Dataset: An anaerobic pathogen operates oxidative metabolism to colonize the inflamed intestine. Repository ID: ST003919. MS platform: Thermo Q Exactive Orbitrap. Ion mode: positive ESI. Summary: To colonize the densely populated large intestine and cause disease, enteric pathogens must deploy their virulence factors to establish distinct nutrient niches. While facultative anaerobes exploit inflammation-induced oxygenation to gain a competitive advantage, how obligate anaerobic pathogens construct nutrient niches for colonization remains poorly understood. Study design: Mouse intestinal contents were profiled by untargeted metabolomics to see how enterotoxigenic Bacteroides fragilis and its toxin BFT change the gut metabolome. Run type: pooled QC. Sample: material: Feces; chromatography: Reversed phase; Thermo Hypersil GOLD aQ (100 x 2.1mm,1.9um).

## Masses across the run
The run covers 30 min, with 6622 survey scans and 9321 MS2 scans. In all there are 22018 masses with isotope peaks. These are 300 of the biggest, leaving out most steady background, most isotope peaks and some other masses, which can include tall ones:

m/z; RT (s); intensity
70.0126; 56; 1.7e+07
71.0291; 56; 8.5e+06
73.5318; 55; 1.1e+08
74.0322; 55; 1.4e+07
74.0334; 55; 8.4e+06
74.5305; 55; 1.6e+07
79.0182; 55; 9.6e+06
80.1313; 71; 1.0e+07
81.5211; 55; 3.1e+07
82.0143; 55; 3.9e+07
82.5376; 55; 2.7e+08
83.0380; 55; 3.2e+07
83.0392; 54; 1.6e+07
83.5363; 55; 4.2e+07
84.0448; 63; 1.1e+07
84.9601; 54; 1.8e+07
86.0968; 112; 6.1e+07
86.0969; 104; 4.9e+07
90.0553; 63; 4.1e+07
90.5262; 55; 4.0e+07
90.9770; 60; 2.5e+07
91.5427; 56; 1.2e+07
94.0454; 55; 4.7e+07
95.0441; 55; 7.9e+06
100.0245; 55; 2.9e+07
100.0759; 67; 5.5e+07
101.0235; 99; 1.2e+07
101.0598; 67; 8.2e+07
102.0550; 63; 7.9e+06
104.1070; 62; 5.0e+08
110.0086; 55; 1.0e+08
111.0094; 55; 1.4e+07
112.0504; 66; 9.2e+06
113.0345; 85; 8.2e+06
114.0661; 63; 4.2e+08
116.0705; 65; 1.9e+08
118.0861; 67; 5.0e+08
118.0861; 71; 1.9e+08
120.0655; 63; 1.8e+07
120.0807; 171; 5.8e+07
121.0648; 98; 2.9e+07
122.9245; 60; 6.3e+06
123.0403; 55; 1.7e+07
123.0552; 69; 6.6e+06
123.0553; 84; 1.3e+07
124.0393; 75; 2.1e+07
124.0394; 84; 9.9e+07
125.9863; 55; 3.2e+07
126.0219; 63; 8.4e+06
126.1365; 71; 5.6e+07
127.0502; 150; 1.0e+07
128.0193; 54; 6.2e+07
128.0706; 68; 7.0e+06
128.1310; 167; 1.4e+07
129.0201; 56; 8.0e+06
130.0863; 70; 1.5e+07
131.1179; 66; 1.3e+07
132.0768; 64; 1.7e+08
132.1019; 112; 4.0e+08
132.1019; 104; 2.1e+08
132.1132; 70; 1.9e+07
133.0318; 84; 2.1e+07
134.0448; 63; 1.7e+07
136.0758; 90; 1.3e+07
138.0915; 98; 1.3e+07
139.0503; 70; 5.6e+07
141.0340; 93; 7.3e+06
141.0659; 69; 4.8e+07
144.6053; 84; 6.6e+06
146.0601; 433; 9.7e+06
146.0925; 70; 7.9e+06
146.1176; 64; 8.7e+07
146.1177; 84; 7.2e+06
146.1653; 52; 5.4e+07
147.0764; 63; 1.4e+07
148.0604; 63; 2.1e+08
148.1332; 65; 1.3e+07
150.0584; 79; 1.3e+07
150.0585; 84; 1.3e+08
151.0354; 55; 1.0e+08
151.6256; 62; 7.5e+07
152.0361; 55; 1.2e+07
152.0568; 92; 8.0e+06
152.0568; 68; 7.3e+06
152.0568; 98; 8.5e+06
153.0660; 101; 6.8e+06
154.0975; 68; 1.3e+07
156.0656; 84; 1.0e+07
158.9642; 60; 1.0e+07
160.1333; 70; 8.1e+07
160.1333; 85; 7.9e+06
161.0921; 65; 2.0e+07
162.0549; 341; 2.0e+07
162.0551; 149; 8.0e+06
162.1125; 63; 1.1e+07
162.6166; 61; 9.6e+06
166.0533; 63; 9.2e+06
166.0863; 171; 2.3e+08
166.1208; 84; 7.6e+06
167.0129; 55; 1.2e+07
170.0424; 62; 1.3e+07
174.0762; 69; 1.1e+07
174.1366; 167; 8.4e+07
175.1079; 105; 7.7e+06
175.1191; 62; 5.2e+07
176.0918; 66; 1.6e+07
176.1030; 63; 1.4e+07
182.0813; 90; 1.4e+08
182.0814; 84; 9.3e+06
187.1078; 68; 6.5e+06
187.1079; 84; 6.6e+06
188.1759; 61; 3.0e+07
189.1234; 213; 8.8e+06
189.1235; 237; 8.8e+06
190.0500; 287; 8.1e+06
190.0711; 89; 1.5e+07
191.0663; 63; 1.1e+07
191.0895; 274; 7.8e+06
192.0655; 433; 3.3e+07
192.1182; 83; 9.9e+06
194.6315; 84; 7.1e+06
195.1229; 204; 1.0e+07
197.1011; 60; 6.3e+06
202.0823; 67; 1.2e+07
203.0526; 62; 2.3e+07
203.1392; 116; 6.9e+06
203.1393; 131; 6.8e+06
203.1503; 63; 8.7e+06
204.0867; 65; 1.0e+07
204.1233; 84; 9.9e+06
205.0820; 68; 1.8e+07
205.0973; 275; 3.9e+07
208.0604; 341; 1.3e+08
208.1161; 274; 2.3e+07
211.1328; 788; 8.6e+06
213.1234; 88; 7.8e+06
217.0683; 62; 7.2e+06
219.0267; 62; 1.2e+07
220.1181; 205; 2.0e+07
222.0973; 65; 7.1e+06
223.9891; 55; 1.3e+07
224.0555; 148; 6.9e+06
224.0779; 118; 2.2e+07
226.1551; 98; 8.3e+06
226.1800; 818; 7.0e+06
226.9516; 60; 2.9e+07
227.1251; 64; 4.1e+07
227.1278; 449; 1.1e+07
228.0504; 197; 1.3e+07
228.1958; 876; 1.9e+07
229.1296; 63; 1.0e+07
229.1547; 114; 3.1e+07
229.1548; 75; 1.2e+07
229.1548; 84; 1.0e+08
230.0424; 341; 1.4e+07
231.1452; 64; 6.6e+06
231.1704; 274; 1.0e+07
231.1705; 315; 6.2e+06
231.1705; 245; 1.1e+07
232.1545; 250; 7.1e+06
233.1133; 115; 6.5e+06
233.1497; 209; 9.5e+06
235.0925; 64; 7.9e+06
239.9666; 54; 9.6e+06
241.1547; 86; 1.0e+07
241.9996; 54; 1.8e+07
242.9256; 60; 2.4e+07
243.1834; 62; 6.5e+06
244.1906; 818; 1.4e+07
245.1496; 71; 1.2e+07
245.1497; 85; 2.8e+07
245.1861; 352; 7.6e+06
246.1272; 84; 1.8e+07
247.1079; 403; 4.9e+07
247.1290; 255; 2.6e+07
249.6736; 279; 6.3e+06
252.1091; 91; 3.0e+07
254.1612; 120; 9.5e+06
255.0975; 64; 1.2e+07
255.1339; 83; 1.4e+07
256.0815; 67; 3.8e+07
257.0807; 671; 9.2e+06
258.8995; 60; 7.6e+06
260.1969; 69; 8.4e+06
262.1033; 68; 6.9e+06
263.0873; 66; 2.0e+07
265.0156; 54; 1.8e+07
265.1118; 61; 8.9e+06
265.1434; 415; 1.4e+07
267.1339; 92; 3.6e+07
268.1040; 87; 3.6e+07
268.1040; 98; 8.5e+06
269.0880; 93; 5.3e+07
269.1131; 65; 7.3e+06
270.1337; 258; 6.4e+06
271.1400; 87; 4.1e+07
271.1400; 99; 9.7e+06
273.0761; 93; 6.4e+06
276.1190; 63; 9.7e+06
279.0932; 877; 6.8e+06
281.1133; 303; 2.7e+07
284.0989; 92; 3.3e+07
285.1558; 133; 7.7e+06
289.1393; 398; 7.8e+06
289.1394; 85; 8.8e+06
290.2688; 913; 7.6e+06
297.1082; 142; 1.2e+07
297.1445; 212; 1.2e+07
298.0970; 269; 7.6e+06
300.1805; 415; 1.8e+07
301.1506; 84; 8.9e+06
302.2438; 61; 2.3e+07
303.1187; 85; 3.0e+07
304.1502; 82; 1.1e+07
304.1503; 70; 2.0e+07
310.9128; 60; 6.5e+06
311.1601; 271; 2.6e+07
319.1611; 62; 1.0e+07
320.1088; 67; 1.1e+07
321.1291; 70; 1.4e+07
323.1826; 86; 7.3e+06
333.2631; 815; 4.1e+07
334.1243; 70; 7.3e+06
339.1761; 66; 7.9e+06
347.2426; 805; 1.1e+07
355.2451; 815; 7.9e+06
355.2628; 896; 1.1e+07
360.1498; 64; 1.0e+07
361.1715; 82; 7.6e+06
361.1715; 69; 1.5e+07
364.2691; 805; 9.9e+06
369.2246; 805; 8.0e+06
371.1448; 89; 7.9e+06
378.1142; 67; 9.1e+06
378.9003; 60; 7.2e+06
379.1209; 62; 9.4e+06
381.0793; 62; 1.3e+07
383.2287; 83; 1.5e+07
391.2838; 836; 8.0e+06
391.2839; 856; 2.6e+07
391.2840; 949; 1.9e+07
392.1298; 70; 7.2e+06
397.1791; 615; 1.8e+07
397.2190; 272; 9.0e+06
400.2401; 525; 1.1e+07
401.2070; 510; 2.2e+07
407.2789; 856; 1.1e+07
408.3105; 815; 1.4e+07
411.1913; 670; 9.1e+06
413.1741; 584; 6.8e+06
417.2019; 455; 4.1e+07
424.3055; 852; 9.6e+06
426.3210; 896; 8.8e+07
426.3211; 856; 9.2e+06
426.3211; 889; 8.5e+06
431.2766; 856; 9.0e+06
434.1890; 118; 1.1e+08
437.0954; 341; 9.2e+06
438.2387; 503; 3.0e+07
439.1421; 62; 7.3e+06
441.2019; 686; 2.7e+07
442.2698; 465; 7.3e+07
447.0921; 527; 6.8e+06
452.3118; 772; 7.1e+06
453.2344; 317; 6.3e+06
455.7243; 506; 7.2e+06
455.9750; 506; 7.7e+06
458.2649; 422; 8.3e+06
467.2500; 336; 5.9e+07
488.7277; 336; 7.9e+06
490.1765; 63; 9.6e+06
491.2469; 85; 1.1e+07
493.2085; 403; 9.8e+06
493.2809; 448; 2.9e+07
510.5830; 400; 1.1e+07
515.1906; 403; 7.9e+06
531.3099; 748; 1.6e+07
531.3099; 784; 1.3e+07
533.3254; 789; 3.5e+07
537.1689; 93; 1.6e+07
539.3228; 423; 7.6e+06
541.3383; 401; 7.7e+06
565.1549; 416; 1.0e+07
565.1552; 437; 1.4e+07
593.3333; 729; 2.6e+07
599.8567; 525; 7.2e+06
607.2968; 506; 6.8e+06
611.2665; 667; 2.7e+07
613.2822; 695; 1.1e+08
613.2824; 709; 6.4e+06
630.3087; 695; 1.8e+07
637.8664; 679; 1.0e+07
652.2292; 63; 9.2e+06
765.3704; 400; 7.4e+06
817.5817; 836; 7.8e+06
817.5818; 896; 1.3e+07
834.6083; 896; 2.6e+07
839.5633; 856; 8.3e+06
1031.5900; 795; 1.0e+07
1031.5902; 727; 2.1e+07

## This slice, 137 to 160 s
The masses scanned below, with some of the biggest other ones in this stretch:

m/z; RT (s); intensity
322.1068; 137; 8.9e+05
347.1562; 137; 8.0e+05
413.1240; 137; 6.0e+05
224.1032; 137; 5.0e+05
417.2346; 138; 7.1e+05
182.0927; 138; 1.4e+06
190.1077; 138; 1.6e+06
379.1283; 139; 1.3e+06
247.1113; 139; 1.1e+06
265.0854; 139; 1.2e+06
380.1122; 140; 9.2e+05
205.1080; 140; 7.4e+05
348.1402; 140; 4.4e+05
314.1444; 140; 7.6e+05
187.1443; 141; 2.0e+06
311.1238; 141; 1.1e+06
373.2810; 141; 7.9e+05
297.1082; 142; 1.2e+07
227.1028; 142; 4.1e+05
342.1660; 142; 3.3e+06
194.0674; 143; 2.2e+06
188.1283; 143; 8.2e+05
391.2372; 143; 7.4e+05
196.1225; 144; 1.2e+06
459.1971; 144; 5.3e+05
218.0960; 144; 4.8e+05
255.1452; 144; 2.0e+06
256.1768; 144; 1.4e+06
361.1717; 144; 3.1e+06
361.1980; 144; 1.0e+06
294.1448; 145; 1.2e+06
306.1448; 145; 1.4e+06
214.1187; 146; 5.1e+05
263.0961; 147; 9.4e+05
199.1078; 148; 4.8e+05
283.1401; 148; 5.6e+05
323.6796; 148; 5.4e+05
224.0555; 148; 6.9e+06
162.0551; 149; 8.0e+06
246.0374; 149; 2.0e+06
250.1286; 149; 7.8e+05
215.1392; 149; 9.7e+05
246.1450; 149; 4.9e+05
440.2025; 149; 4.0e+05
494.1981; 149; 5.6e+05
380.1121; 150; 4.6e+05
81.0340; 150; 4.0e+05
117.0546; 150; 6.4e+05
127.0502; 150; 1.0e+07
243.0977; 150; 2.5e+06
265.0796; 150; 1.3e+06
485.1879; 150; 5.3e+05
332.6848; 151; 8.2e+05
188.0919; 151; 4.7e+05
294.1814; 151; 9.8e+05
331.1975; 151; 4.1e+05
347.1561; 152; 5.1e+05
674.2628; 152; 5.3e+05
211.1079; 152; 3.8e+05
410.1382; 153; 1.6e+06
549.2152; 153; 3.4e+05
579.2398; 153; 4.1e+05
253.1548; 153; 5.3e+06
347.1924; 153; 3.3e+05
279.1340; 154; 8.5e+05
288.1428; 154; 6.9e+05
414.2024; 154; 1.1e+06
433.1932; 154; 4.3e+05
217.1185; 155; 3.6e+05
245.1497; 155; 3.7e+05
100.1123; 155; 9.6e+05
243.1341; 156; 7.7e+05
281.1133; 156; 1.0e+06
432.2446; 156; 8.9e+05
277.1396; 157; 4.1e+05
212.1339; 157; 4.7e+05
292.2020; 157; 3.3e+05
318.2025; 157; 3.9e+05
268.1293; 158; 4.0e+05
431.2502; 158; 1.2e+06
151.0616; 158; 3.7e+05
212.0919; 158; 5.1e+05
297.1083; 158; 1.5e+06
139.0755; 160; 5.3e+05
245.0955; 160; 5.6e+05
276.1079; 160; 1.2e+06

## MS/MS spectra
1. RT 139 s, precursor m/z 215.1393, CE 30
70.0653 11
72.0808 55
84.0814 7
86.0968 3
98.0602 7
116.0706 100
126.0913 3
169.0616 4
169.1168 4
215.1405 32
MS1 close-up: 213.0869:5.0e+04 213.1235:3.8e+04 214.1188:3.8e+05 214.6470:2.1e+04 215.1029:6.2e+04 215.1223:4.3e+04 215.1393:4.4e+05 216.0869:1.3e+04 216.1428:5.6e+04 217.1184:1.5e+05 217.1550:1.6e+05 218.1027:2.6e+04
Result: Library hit: Valylproline; C10H18N2O3; [M+H]+; C(C)(C)C(N)C(=O)N1CCCC1C(=O)O.
Peaks: 70.0653 C4H8N+ pyrrolinium (proline/pyrrolidine immonium) | 72.0808 C4H10N+ valine immonium | 84.0814 C5H10N+ (C5H9NO3 lost) | 86.0968 C5H12N+ (C5H7NO3 lost) | 116.0706 C5H10NO2+ (C5H9NO lost) | 215.1405 C10H19N2O3+ precursor

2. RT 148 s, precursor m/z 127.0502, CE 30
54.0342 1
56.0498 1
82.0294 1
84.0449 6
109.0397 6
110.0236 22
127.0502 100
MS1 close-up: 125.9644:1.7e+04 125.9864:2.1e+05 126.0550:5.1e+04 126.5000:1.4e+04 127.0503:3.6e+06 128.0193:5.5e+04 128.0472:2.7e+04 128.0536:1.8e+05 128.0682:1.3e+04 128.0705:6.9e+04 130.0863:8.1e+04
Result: Neutral formula C5H6N2O2 ([M+H]+); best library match Thymine, SMILES Cc1cnc(O)nc1O.
Peaks: 54.0342 C3H4N+ (C2H3NO2 lost) | 56.0498 C3H6N+ (C2HNO2 lost) | 82.0294 C4H4NO+ (CH3NO lost) | 84.0449 C4H6NO+ (HNCO lost) | 109.0397 C5H5N2O+ (H2O lost) | 110.0236 C5H4NO2+ (NH3 lost) | 127.0502 C5H7N2O2+ precursor

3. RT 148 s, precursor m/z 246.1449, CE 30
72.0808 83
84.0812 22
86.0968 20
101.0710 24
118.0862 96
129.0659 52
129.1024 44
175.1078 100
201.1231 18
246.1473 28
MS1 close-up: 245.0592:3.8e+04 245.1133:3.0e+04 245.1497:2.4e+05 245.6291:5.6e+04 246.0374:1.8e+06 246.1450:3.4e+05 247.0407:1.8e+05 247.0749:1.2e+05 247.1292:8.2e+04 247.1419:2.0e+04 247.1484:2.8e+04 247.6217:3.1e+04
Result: [M+H]+ of C10H19N3O4; a weak lead is Ala-Gly-Val, CC(N)C(=O)NCC(=O)NC(C(=O)O)C(C)C or something close to it. Estimated probability 0.53. The spectrum may be mixed.
Peaks: 72.0808 C4H10N+ (C6H10N2O4 lost) | 84.0812 C5H10N+ (C5H10N2O4 lost) | 86.0968 C5H12N+ (C5H8N2O4 lost) | 101.0710 C4H9N2O+ (C6H11NO3 lost) | 118.0862 C5H12NO2+ (C5H8N2O2 lost) | 129.0659 C5H9N2O2+ (C5H11NO2 lost) | 129.1024 C6H13N2O+ (C4H7NO3 lost) | 175.1078 C7H15N2O3+ (C3H5NO lost) | 201.1231 C9H17N2O3+ (CH3NO lost) | 246.1473 C10H20N3O4+ precursor

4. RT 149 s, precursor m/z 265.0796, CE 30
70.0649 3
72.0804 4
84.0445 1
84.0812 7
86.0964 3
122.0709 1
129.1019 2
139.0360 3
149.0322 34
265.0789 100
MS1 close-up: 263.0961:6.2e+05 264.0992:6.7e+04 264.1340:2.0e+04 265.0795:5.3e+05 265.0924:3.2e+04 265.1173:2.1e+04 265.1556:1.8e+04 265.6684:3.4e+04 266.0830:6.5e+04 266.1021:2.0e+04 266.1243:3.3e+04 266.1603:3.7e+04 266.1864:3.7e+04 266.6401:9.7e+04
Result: [M+Na]+ of C10H14N2O5; probably Thymidine, Cc1cn(C2CC(O)C(CO)O2)c(=O)[nH]c1=O or a near isomer. Estimated probability 0.74. Likely class: Pyrimidine nucleosides.
Chance of each structure for C10H14N2O5 [M+Na]+: 48% Thymidine, Cc1cn(C2CC(O)C(CO)O2)c(=O)[nH]c1=O | 4% Cc1cn(C2OCC(O)C2CO)c(=O)nc1O | 48% none of these
Peaks: 70.0649 C4H8N+ (C6H6NNaO5 lost) | 72.0804 C4H10N+ (C6H4NNaO5 lost) | 84.0812 C5H10N+ (C5H4NNaO5 lost) | 86.0964 C5H12N+ (C5H2NNaO5 lost) | 129.1019 C6H13N2O+ (C4HNaO4 lost) | 149.0322 C5H6N2NaO2+ (C5H8O3 lost) | 265.0789 C10H14N2NaO5+ precursor

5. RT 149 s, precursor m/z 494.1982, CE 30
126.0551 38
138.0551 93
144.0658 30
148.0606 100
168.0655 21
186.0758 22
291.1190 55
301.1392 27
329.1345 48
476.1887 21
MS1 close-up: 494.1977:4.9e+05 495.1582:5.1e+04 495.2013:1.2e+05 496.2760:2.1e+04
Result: [M+H]+ of C19H31N3O12; a weak lead is CC(=O)NC1C(O)OC(CO)C(O)C1OC(C)C(=O)NC(C)C(=O)NC(CCC(=O)O)C(=O)O or something close to it. Estimated probability 0.58.
Peaks: 126.0551 C6H8NO2+ | 138.0551 C7H8NO2+ | 144.0658 C6H10NO3+ | 148.0606 C5H10NO4+ | 168.0655 C8H10NO3+ | 186.0758 C8H12NO4+ | 291.1190 C11H19N2O7+ | 301.1392 C13H21N2O6+ (C6H11NO6 lost) | 329.1345 C14H21N2O7+ (C5H11NO5 lost) | 476.1887 C19H30N3O11+ (H2O lost)

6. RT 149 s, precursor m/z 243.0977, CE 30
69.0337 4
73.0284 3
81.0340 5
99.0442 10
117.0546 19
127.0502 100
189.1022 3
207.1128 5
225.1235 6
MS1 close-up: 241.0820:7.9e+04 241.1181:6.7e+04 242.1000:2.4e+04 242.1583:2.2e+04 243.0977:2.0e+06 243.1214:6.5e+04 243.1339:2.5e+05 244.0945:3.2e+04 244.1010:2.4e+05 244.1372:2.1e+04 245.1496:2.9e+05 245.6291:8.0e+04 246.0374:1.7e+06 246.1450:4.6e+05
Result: Appears at about the same time as scan 4, and together they fit one molecule, C10H14N2O5, as [M+Na]+ there and [M+H]+ here. [M+H]+ of Thymidine (C10H14N2O5); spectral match. c1c(C)c(=O)[nH]c(=O)n1C1CC(O)C(CO)O1.
Peaks: 69.0337 C4H5O+ (C6H10N2O4 lost) | 73.0284 C3H5O2+ (C7H10N2O3 lost) | 81.0340 C5H5O+ (C5H10N2O4 lost) | 99.0442 C5H7O2+ (C5H8N2O3 lost) | 117.0546 C5H9O3+ (C5H6N2O2 lost) | 127.0502 C5H7N2O2+ (C5H8O3 lost)

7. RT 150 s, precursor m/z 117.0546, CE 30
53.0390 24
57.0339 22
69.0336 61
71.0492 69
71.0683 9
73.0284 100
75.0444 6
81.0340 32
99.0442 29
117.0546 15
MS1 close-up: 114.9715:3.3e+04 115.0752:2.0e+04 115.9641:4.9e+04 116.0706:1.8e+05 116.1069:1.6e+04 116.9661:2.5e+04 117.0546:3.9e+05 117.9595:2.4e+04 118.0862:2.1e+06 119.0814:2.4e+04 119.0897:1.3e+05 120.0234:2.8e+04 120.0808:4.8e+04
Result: The ion is C5H9O3+. Estimated probability 1.00.
Peaks: 53.0390 C4H5+ (CH2O2 + H2O lost) | 57.0339 C3H5O+ (C2H4O2 lost) | 69.0336 C4H5O+ (CH4O2 lost) | 71.0492 C4H7O+ (CH2O2 lost) | 73.0284 C3H5O2+ (C2H4O lost) | 75.0444 C3H7O2+ (C2H2O lost) | 81.0340 C5H5O+ (2 H2O lost) | 99.0442 C5H7O2+ (H2O lost) | 117.0546 C5H9O3+ precursor

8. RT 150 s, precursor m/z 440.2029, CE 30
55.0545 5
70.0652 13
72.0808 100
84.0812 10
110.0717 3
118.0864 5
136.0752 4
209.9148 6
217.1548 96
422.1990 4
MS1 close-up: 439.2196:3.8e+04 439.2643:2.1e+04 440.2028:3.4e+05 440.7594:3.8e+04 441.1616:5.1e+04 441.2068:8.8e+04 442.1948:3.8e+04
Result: Formula candidates: C20H30N3O8+ 0.76. If right, neutral C20H29N3O8, [M+H]+. Assuming C20H30N3O8+: assigned product ions: 217.1548 C10H21N2O3+, 136.0752 C8H10NO+, 118.0864 C5H12NO2+, 84.0812 C5H10N+, 72.0808 C4H10N+, 70.0652 C4H8N+, 55.0545 C4H7+.

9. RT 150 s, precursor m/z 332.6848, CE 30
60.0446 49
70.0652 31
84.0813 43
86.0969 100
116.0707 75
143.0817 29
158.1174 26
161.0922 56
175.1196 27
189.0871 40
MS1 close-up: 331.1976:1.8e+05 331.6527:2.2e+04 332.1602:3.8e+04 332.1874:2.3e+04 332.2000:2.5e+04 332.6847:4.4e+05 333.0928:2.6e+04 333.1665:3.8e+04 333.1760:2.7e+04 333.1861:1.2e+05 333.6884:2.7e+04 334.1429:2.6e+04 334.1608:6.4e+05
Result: Low-mass fragments fit 116.0707 C5H10NO2+, 86.0969 C5H12N+, 84.0813 C5H10N+, 70.0652 C4H8N+, 60.0446 C2H6NO+.

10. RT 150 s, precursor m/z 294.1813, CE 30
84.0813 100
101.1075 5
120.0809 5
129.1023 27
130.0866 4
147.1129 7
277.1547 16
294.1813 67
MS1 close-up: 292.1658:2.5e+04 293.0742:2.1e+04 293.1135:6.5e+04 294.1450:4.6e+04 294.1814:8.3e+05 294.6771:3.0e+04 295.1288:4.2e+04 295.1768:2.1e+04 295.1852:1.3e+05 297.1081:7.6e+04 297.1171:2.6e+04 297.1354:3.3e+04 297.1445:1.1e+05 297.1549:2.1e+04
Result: [M+H]+ of C15H23N3O3; a weak lead is Lysylphenylalanine, NCCCCC(N)C(=O)NC(Cc1ccccc1)C(=O)O or something close to it. Estimated probability 0.59. Likely class: Carboxylic acids and derivatives.
Peaks: 84.0813 C5H10N+ | 101.1075 C5H13N2+ (C10H11NO3 lost) | 120.0809 C8H10N+ (C7H14N2O3 lost) | 129.1023 C6H13N2O+ (C9H11NO2 lost) | 130.0866 C6H12NO2+ (C9H12N2O lost) | 147.1129 C6H15N2O2+ (C9H9NO lost) | 277.1547 C15H21N2O3+ (NH3 lost) | 294.1813 C15H24N3O3+ precursor

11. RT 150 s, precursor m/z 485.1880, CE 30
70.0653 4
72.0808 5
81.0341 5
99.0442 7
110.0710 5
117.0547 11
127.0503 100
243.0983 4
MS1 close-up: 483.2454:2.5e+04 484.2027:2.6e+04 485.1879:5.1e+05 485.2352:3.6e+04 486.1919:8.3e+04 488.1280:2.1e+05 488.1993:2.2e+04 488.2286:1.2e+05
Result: Best ion formula, uncertain: C20H29N4O10+. Estimated probability 0.83. Likely class: Pyrimidine nucleosides.
Peaks: 70.0653 C4H8N+ | 72.0808 C4H10N+ | 81.0341 C5H5O+ | 99.0442 C5H7O2+ | 110.0710 C5H8N3+ | 117.0547 C5H9O3+ | 127.0503 C5H7N2O2+ | 243.0983 C10H15N2O5+

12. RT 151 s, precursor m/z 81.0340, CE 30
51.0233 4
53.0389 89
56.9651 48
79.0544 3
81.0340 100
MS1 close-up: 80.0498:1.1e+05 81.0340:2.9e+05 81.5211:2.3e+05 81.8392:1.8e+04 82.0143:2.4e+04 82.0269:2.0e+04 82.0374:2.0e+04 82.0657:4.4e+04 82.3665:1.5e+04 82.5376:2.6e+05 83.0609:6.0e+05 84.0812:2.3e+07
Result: Elutes with scan 7, which has this ion among its fragments, so it may be a piece formed before the scan. Without that clue: Neutral losses: CO to 53.0389. Low-mass fragments fit 53.0389 C4H5+.

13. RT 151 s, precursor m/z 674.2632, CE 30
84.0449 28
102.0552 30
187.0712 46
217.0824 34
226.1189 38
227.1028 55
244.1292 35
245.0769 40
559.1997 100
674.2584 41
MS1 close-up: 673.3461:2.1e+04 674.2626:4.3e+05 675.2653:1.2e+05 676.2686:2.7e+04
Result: Low-mass fragments fit 102.0552 C4H8NO2+, 84.0449 C4H6NO+.

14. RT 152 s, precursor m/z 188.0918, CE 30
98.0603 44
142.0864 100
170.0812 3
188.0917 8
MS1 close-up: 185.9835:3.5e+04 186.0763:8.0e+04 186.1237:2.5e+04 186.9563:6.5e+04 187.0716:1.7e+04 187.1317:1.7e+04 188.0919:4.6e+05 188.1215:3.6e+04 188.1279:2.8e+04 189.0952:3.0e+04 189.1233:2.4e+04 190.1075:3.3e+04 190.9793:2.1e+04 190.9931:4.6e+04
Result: C8H14NO4+; most likely C8H13NO4 as [M+H]+. No structure assigned. Estimated probability 0.79.
Chance of each structure for C8H13NO4 [M+H]+: 24% 2-hydroxy-4-(2-oxopyrrolidin-1-yl)butanoic acid, O=C(O)C(O)CCN1CCCC1=O | 4% 2-hydroxy-2-methyl-3-(2-oxopyrrolidin-1-yl)propanoic acid, CC(O)(CN1CCCC1=O)C(=O)O | 72% none of these
Peaks: 98.0603 C5H8NO+ (C3H6O3 lost) | 142.0864 C7H12NO2+ (CH2O2 lost) | 188.0917 C8H14NO4+ precursor

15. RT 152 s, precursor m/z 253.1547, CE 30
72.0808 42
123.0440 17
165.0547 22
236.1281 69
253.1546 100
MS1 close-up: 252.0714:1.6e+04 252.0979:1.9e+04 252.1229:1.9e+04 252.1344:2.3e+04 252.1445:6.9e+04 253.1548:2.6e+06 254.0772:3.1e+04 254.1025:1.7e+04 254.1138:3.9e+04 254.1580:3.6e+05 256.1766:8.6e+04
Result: Likely N-(4-aminobutyl)-3-(3,4-dihydroxyphenyl)propanimidic acid, NCCCCNC(=O)CCc1ccc(O)c(O)c1 (C13H20N2O3, [M+H]+). Estimated probability 0.77. Likely class: Phenols.
Chance of each structure for C13H20N2O3 [M+H]+: 77% N-(4-aminobutyl)-3-(3,4-dihydroxyphenyl)propanimidic acid, NCCCCNC(=O)CCc1ccc(O)c(O)c1 | 23% none of these
Peaks: 72.0808 C4H10N+ (C9H11NO3 lost) | 123.0440 C7H7O2+ (C6H14N2O lost) | 165.0547 C9H9O3+ (C4H12N2 lost) | 236.1281 C13H18NO3+ (NH3 lost) | 253.1546 C13H21N2O3+ precursor

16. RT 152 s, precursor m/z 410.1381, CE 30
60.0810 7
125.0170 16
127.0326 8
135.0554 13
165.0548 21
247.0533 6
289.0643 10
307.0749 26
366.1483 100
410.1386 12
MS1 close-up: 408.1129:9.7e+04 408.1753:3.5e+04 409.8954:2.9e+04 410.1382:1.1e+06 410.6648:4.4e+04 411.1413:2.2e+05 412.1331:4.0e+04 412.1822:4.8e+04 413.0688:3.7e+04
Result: Level 4: C18H23N3O6S | [M+H]+.
Peaks: 60.0810 C3H10N+ | 125.0170 C5H5N2S+ | 127.0326 C5H7N2S+ | 135.0554 C7H7N2O+ | 165.0548 C9H9O3+ | 247.0533 C12H11N2O2S+ (C6H13NO4 lost) | 289.0643 C14H13N2O3S+ (C4H11NO3 lost) | 307.0749 C14H15N2O4S+ (C4H9NO2 lost) | 366.1483 C17H24N3O4S+ (CO2 lost) | 410.1386 C18H24N3O6S+ precursor

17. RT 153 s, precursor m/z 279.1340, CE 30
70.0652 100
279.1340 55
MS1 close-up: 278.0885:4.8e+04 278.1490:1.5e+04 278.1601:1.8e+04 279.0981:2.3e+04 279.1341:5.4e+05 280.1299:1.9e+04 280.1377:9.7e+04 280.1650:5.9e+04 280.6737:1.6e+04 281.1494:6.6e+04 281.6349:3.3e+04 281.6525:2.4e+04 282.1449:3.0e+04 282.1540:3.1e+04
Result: Best ion formula, uncertain: C14H19N2O4+. Estimated probability 0.82. Likely class: Carboxylic acids and derivatives.
Chance of each structure for C14H18N2O4 [M+H]+: 44% prolyltyrosine, O=C(O)C(Cc1ccc(O)cc1)NC(=O)C1CCCN1 | 56% none of these
Peaks: 70.0652 C4H8N+ | 279.1340 C14H19N2O4+ precursor

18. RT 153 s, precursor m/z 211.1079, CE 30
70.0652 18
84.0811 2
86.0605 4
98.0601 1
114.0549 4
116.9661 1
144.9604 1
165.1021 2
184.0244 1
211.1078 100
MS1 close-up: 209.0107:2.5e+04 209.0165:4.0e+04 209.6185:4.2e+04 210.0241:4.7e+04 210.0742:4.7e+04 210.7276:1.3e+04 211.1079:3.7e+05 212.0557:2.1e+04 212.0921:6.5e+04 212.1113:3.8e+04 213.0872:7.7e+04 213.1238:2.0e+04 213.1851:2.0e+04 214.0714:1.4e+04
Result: [M+H]+ of C10H14N2O3; a weak lead is Cyclic-Pro-hyp, O=C1C2CC(O)CN2C(=O)C2CCCN12 or something close to it. Estimated probability 0.57. Likely class: Carboxylic acids and derivatives.
Peaks: 70.0652 C4H8N+ (C6H7NO3 lost) | 84.0811 C5H10N+ (C5H5NO3 lost) | 86.0605 C4H8NO+ (C6H7NO2 lost) | 98.0601 C5H8NO+ (C5H7NO2 lost) | 114.0549 C5H8NO2+ (C5H7NO lost) | 165.1021 C9H13N2O+ (CH2O2 lost) | 211.1078 C10H15N2O3+ precursor

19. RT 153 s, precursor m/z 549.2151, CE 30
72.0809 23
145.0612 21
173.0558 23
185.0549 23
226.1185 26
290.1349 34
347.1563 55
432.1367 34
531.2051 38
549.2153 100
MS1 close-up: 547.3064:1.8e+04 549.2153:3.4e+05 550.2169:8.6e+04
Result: Neutral losses: H2O to 531.2051. Low-mass fragments fit 173.0558 C6H9N2O4+, 145.0612 C5H9N2O3+, 72.0809 C4H10N+. Formula candidates: C20H33N6O12+ 0.26; C27H32F3N4O3S+ 0.15.

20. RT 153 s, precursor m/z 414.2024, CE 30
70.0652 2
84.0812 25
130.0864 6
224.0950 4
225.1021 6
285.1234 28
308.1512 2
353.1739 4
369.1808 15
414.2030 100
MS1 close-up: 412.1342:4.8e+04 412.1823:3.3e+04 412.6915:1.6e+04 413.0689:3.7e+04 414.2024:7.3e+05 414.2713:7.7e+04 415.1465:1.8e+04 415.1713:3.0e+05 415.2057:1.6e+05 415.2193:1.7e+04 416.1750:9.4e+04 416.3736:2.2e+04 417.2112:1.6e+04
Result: Best ion formula, uncertain: C22H28N3O5+. Estimated probability 0.64.
Peaks: 70.0652 C4H8N+ | 84.0812 C5H10N+ | 130.0864 C6H12NO2+ | 224.0950 C14H12N2O+• | 225.1021 C14H13N2O+ (C8H15NO4 lost) | 285.1234 C16H17N2O3+ (C6H11NO2 lost) | 369.1808 C21H25N2O4+ (CH3NO lost) | 414.2030 C22H28N3O5+ precursor

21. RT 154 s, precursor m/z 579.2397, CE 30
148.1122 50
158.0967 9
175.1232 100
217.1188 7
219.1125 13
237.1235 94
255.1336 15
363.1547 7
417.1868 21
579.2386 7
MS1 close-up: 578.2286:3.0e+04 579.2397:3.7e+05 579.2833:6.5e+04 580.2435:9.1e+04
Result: Neutral losses: C6H10O5 to 417.1868, C12H20O10 to 255.1336. Low-mass fragments fit 158.0967 C11H12N+, 148.1122 C10H14N+.

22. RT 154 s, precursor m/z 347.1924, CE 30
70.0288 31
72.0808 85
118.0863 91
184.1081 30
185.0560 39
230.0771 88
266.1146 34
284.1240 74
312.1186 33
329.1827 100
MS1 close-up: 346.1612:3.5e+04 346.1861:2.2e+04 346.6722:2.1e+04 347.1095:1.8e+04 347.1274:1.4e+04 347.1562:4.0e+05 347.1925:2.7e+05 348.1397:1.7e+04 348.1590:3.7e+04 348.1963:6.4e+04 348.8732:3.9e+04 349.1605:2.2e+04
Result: C14H27N4O6+; most likely C14H26N4O6 as [M+H]+. No structure assigned. Estimated probability 0.91.
Peaks: 70.0288 C3H4NO+ | 72.0808 C4H10N+ | 118.0863 C5H12NO2+ | 184.1081 C8H14N3O2+ (C6H13NO4 lost) | 185.0560 C7H9N2O4+ (C7H18N2O2 lost) | 230.0771 C8H12N3O5+ (C6H15NO lost) | 266.1146 C12H16N3O4+ | 284.1240 C12H18N3O5+ | 329.1827 C14H25N4O5+ (H2O lost)

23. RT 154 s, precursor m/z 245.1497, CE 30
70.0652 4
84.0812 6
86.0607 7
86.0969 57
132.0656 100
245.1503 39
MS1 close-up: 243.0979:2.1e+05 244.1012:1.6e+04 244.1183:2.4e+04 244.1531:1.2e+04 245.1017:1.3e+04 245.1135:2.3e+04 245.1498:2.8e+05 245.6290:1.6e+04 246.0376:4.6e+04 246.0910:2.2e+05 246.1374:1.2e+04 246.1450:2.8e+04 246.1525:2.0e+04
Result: [M+H]+ of C11H20N2O4; a weak lead is CC(C)CC(N)C(=O)N1CC(O)CC1C(=O)O or something close to it. Estimated probability 0.69. Likely class: Carboxylic acids and derivatives.
Peaks: 84.0812 C5H10N+ (C6H11NO4 lost) | 86.0607 C4H8NO+ (C7H13NO3 lost) | 86.0969 C5H12N+ (C6H9NO4 lost) | 132.0656 C5H10NO3+ (C6H11NO lost) | 245.1503 C11H21N2O4+ precursor

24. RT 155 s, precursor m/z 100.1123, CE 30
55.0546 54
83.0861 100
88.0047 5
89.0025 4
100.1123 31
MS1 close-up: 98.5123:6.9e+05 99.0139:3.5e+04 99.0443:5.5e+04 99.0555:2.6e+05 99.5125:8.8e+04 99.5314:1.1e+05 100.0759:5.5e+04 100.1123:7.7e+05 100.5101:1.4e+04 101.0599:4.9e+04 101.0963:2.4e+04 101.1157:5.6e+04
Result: The ion is C6H14N+. Estimated probability 1.00. Likely class: Organonitrogen compounds.
Peaks: 55.0546 C4H7+ (C2H7N lost) | 83.0861 C6H11+ (NH3 lost) | 100.1123 C6H14N+ precursor

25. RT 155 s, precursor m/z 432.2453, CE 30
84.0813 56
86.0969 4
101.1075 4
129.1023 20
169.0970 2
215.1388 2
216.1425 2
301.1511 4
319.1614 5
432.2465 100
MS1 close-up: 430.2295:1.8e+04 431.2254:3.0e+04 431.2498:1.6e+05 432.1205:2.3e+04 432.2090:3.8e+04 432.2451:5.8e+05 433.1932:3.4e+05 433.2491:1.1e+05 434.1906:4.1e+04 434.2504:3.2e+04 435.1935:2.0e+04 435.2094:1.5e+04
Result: C18H34N5O7+; most likely C18H33N5O7 as [M+H]+. No structure assigned. Estimated probability 0.97.
Chance of each structure for C18H33N5O7 [M+H]+: 12% CC(C)CC(NC(=O)C(CC(=O)O)NC(=O)CNC(=O)C(N)CCCCN)C(=O)O (in silico) | 3% CCC(C)C(NC(=O)C(CC(=O)O)NC(=O)CNC(=O)C(N)CCCCN)C(=O)O (in silico) | 85% none of these
Peaks: 84.0813 C5H10N+ | 86.0969 C5H12N+ | 101.1075 C5H13N2+ | 129.1023 C6H13N2O+ | 215.1388 C10H19N2O3+ | 301.1511 C12H21N4O5+ (C6H13NO2 lost) | 319.1614 C12H23N4O6+ (C6H11NO lost) | 432.2465 C18H34N5O7+ precursor

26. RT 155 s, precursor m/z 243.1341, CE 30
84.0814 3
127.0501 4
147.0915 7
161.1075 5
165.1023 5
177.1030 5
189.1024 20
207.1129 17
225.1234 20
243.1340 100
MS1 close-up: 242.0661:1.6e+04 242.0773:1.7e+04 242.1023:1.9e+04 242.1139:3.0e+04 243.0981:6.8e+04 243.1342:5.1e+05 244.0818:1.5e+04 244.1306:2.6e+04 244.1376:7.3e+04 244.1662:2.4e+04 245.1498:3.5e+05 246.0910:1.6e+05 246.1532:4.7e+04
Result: The ion is C11H19N2O4+. Estimated probability 1.00.
Peaks: 84.0814 C5H10N+ (C6H9NO4 lost) | 127.0501 C5H7N2O2+ (C6H12O2 lost) | 147.0915 C9H11N2+ | 161.1075 C10H13N2+ | 165.1023 C9H13N2O+ (C2H6O3 lost) | 177.1030 C10H13N2O+ | 189.1024 C11H13N2O+ (3 H2O lost) | 207.1129 C11H15N2O2+ (2 H2O lost) | 225.1234 C11H17N2O3+ (H2O lost) | 243.1340 C11H19N2O4+ precursor

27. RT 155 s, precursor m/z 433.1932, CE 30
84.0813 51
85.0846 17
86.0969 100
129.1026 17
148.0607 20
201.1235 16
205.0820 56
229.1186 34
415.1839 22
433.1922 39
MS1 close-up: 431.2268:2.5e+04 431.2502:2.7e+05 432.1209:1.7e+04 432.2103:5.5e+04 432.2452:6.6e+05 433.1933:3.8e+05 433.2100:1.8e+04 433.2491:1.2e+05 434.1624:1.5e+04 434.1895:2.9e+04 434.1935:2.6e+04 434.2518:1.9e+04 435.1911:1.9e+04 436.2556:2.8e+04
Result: C17H29N4O9+; most likely C17H28N4O9 as [M+H]+. No structure assigned. Estimated probability 1.00. Likely class: Polypeptides.
Peaks: 84.0813 C5H10N+ | 86.0969 C5H12N+ | 129.1026 C6H13N2O+ | 148.0607 C5H10NO4+ | 201.1235 C9H17N2O3+ | 205.0820 C7H13N2O5+ | 229.1186 C10H17N2O4+ | 415.1839 C17H27N4O8+ (H2O lost) | 433.1922 C17H29N4O9+ precursor

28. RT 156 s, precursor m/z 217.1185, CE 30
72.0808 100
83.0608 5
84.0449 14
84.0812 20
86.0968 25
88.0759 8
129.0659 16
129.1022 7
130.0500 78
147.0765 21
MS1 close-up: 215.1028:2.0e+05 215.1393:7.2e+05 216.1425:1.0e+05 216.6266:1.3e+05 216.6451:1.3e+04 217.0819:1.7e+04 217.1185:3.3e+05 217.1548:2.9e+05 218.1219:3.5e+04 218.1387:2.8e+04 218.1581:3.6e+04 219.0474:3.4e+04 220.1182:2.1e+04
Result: [M+H]+ of C9H16N2O4; a weak lead is butyrylglutamine, CCCC(=O)NC(CCC(N)=O)C(=O)O or something close to it. Estimated probability 0.62. The spectrum may be mixed.
Chance of each structure for C9H16N2O4 [M+H]+: 29% butyrylglutamine, CCCC(=O)NC(CCC(N)=O)C(=O)O | 4% isobutyrylglutamine, CC(C)C(=O)NC(CCC(N)=O)C(=O)O | 67% none of these
Peaks: 72.0808 C4H10N+ (C5H7NO4 lost) | 83.0608 C4H7N2+ (C5H10O4 lost) | 84.0449 C4H6NO+ (C5H11NO3 lost) | 84.0812 C5H10N+ (C4H7NO4 lost) | 86.0968 C5H12N+ (C4H5NO4 lost) | 88.0759 C4H10NO+ (C5H7NO3 lost) | 129.0659 C5H9N2O2+ (C4H8O2 lost) | 129.1022 C6H13N2O+ (C3H4O3 lost) | 130.0500 C5H8NO3+ (C4H9NO lost) | 147.0765 C5H11N2O3+ (C4H6O lost)

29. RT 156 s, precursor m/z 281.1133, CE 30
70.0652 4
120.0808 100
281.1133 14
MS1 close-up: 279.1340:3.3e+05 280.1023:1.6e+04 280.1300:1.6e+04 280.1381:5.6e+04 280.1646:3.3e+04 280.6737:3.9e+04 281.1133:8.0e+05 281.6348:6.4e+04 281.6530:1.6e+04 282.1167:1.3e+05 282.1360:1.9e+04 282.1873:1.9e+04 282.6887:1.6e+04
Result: [M+H]+ of C13H16N2O5; probably H-phe-asp-oh, NC(Cc1ccccc1)C(=O)NC(CC(=O)O)C(=O)O or a near isomer. Estimated probability 0.71. Likely class: Carboxylic acids and derivatives.
Peaks: 70.0652 C4H8N+ | 120.0808 C8H10N+ (C5H7NO5 lost) | 281.1133 C13H17N2O5+ precursor

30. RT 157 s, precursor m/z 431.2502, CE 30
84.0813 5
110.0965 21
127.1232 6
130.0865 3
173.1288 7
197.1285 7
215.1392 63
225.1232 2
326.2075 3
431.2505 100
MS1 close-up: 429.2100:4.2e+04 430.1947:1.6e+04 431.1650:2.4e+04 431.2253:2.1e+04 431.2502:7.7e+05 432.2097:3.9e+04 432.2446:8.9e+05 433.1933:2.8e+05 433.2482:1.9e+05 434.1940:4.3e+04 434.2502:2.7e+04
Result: Best ion formula, uncertain: C19H35N4O7+. The call may need more than this one scan. Estimated probability 0.75.
Peaks: 84.0813 C5H10N+ | 110.0965 C7H12N+ | 127.1232 C7H15N2+ | 130.0865 C6H12NO2+ | 173.1288 C8H17N2O2+ | 197.1285 C10H17N2O2+ | 215.1392 C10H19N2O3+ | 326.2075 C16H28N3O4+ (C3H7NO3 lost) | 431.2505 C19H35N4O7+ precursor

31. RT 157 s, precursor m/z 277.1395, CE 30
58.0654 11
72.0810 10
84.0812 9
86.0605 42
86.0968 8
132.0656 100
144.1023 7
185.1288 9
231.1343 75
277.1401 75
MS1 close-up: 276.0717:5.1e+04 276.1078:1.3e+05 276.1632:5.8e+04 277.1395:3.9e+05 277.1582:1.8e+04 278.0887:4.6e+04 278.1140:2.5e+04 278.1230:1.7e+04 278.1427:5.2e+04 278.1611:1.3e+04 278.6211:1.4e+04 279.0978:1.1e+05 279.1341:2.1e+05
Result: Level 3: related to the [M+H]+ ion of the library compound, CC(C)C(NCC(=O)NC(C(=O)O)C(C)C)C(=O)O, with +O -CH2 (+1.9793 Da). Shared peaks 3, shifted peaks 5. Likely C11H20N2O6, observed as [M+H]+. The link is tentative.
Peaks: 72.0810 C4H10N+ | 84.0812 C5H10N+ (C6H11NO6 lost) | 86.0605 C4H8NO+ (C7H13NO5 lost) | 132.0656 C5H10NO3+ (C6H11NO3 lost) | 144.1023 C7H14NO2+ (C4H7NO4 lost) | 185.1288 C9H17N2O2+ (C2H4O4 lost) | 231.1343 C10H19N2O4+ (CH2O2 lost) | 277.1401 C11H21N2O6+ precursor

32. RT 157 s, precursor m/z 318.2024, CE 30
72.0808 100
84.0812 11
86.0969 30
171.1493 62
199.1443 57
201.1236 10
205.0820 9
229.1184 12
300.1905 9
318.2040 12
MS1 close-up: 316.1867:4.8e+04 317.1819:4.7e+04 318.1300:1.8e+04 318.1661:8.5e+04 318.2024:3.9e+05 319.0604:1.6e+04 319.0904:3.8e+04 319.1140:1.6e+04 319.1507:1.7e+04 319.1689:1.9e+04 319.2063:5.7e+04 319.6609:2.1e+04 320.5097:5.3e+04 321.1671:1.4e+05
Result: C14H28N3O5+; most likely C14H27N3O5 as [M+H]+. No structure assigned. Estimated probability 0.95.
Peaks: 72.0808 C4H10N+ | 84.0812 C5H10N+ | 86.0969 C5H12N+ | 171.1493 C9H19N2O+ (C5H9NO4 lost) | 199.1443 C10H19N2O2+ (C4H9NO3 lost) | 201.1236 C9H17N2O3+ (C5H11NO2 lost) | 205.0820 C7H13N2O5+ (C7H15N lost) | 229.1184 C10H17N2O4+ (C4H11NO lost) | 318.2040 C14H28N3O5+ precursor

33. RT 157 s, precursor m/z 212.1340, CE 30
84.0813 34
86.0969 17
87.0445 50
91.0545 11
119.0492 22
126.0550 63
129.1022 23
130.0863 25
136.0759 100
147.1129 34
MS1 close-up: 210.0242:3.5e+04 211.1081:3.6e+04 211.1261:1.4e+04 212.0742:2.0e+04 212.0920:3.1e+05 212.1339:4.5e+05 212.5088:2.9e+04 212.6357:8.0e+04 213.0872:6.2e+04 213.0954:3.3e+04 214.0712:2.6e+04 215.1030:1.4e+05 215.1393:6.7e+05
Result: No confident match or formula.

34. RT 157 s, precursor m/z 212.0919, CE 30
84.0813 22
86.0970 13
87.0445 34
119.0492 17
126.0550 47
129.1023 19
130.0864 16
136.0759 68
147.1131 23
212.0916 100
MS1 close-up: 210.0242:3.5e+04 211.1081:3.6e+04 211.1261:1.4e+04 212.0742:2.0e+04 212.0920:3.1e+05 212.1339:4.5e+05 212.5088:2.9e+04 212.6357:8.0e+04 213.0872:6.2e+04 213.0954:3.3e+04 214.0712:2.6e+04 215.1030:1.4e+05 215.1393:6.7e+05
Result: C10H14NO4+; most likely C10H13NO4 as [M+H]+. No structure assigned. Estimated probability 0.72. The spectrum may be mixed.
Peaks: 84.0813 C5H10N+ (C5H4O4 lost) | 87.0445 C4H7O2+ (C6H7NO2 lost) | 119.0492 C8H7O+ (C2H7NO3 lost) | 126.0550 C6H8NO2+ (C4H6O2 lost) | 130.0864 C6H12NO2+ (C4H2O2 lost) | 136.0759 C8H10NO+ (C2H4O3 lost) | 212.0916 C10H14NO4+ precursor

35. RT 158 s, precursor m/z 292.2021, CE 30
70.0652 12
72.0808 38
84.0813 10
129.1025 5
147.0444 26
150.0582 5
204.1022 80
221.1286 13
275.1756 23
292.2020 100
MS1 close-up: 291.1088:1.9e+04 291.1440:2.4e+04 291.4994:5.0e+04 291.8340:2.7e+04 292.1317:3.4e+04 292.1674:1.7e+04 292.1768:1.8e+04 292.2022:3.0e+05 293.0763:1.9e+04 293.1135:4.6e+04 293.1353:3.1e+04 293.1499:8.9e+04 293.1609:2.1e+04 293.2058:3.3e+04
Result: C16H26N3O2+; most likely C16H25N3O2 as [M+H]+. No structure assigned. Estimated probability 0.94.
Chance of each structure for C16H25N3O2 [M+H]+: 19% NCCCCNCCCNC(=O)C=Cc1ccc(O)cc1 (in silico) | 13% p-Coumaroyl spermidine, NCCCNCCCCNC(=O)C=Cc1ccc(O)cc1 | 68% none of these
Peaks: 70.0652 C4H8N+ | 72.0808 C4H10N+ | 84.0813 C5H10N+ | 129.1025 C6H13N2O+ (C10H13NO lost) | 147.0444 C9H7O2+ (C7H19N3 lost) | 204.1022 C12H14NO2+ (C4H12N2 lost) | 221.1286 C12H17N2O2+ (C4H9N lost) | 275.1756 C16H23N2O2+ (NH3 lost) | 292.2020 C16H26N3O2+ precursor

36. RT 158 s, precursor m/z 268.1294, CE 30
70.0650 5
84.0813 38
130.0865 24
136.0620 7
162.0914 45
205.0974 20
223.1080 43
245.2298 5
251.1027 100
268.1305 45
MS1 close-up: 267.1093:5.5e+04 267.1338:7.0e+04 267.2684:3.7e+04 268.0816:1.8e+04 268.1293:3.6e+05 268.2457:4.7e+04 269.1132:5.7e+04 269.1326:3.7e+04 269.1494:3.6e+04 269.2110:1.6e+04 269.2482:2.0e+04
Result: C12H18N3O4+; most likely C12H17N3O4 as [M+H]+. No structure assigned. Estimated probability 0.75. Likely class: Carboxylic acids and derivatives.
Chance of each structure for C12H17N3O4 [M+H]+: 12% NC(CCCCNC(=O)c1ccc[nH]c1=O)C(=O)O (in silico) | 88% none of these
Peaks: 70.0650 C4H8N+ (C8H10N2O4 lost) | 84.0813 C5H10N+ (C7H8N2O4 lost) | 130.0865 C6H12NO2+ (C6H6N2O2 lost) | 162.0914 C10H12NO+ (C2H6N2O3 lost) | 205.0974 C11H13N2O2+ (CH5NO2 lost) | 223.1080 C11H15N2O3+ (CH3NO lost) | 251.1027 C12H15N2O4+ (NH3 lost) | 268.1305 C12H18N3O4+ precursor

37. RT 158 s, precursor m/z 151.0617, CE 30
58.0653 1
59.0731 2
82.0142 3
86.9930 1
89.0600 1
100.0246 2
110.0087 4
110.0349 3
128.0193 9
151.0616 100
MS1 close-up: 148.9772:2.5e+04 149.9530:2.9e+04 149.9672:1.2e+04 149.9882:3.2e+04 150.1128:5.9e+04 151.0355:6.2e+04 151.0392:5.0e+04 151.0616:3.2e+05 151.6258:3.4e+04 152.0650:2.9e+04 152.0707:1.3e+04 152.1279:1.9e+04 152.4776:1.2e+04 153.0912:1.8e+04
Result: The ion is C6H7N4O+. Possibly formed in the source.

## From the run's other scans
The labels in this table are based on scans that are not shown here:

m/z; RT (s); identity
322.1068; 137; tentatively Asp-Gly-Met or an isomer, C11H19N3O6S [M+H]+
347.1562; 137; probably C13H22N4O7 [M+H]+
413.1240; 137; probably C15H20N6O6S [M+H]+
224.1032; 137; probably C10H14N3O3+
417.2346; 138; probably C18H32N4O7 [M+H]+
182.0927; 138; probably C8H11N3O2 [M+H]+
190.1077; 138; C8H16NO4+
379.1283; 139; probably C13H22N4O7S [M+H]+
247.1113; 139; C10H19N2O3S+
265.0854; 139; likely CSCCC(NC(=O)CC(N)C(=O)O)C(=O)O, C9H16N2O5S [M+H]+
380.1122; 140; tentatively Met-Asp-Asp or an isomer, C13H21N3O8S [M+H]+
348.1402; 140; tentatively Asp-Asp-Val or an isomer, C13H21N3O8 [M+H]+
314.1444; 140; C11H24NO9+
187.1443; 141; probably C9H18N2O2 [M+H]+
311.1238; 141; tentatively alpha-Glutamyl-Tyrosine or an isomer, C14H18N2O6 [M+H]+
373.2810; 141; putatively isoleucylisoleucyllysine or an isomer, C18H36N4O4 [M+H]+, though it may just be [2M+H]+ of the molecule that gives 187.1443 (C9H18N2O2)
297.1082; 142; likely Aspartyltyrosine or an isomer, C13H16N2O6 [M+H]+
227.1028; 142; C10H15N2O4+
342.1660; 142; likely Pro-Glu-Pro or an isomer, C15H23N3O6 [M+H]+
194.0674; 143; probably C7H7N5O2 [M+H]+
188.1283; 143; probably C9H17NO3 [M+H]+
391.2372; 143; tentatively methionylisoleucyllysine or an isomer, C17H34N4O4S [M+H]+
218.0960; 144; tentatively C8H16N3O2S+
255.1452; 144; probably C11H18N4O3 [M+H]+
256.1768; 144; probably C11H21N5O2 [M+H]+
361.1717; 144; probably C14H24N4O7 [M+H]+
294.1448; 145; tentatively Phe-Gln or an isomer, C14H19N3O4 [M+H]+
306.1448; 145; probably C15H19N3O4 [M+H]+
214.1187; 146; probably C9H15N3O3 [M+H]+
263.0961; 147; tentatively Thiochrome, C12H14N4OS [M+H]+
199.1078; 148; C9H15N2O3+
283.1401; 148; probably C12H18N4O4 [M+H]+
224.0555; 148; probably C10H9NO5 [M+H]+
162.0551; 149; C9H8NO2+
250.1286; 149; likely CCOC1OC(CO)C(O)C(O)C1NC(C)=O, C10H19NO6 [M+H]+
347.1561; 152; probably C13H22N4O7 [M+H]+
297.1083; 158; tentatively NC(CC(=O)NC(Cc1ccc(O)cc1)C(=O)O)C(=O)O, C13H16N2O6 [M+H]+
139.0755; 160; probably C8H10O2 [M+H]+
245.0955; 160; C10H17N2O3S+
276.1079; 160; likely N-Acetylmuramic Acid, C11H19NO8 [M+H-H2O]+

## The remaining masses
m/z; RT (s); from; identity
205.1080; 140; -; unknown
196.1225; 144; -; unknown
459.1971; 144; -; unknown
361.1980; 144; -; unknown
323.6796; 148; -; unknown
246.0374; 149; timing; probably [M+Na]+ of the molecule that gives 224.0555 (C10H9NO5)
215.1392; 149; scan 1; putatively Valylproline, C10H18N2O3 [M+H]+
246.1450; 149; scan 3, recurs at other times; tentatively Ala-Gly-Val or an isomer, C10H19N3O4 [M+H]+ (the spectrum may be mixed) (perhaps background, or a peak's tail)
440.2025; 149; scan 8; unknown
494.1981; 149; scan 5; tentatively CC(=O)NC1C(O)OC(CO)C(O)C1OC(C)C(=O)NC(C)C(=O)NC(CCC(=O)O)C(=O)O or an isomer, C19H31N3O12 [M+H]+
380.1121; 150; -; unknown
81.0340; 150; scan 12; unknown
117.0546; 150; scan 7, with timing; C5H9O3+, probably an in-source fragment of the molecule that gives 243.0977 (putatively Thymidine)
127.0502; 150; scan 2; putatively Thymine, C5H6N2O2 [M+H]+
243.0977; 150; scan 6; putatively Thymidine, C10H14N2O5 [M+H]+
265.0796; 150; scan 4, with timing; probably [M+Na]+ of the molecule that gives 243.0977 (putatively Thymidine)
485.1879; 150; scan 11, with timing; probably [2M+H]+ of the molecule that gives 243.0977 (putatively Thymidine)
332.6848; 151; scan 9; unknown
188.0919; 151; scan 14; probably C8H13NO4 [M+H]+
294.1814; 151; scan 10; tentatively Lysylphenylalanine or an isomer, C15H23N3O3 [M+H]+
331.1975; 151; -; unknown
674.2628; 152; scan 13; unknown
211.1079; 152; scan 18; tentatively Cyclic-Pro-hyp or an isomer, C10H14N2O3 [M+H]+
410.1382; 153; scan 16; probably C18H23N3O6S [M+H]+
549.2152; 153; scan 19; unknown
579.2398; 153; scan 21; unknown
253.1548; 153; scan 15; likely N-(4-aminobutyl)-3-(3,4-dihydroxyphenyl)propanimidic acid, C13H20N2O3 [M+H]+
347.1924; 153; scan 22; probably C14H26N4O6 [M+H]+
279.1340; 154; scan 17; tentatively C14H19N2O4+
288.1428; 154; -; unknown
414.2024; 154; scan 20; tentatively C22H28N3O5+
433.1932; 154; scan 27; probably C17H28N4O9 [M+H]+
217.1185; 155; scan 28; tentatively butyrylglutamine or an isomer, C9H16N2O4 [M+H]+ (the spectrum may be mixed)
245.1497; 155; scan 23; tentatively CC(C)CC(N)C(=O)N1CC(O)CC1C(=O)O or an isomer, C11H20N2O4 [M+H]+
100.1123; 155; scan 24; C6H14N+
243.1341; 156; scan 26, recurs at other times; C11H19N2O4+ (perhaps background, or a peak's tail)
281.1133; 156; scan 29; likely H-phe-asp-oh or an isomer, C13H16N2O5 [M+H]+
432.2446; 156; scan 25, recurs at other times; probably C18H33N5O7 [M+H]+ (perhaps background, or a peak's tail)
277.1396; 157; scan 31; probably C11H20N2O6 [M+H]+
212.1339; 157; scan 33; unknown
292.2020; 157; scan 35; probably C16H25N3O2 [M+H]+
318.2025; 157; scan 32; probably C14H27N3O5 [M+H]+
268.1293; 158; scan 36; probably C12H17N3O4 [M+H]+
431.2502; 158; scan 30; tentatively C19H35N4O7+
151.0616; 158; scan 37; probably C6H7N4O+
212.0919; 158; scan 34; probably C10H13NO4 [M+H]+ (the spectrum may be mixed)

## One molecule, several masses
- At 148 s, 2 masses probably come from one molecule, C10H9NO5: 224.0555 [M+H]+ and 246.0374 [M+Na]+.
- At 150 s, 4 masses probably come from one molecule, putatively Thymidine (C10H14N2O5): 243.0977 [M+H]+, 265.0796 [M+Na]+, 485.1879 [2M+H]+ and 117.0546 fragment.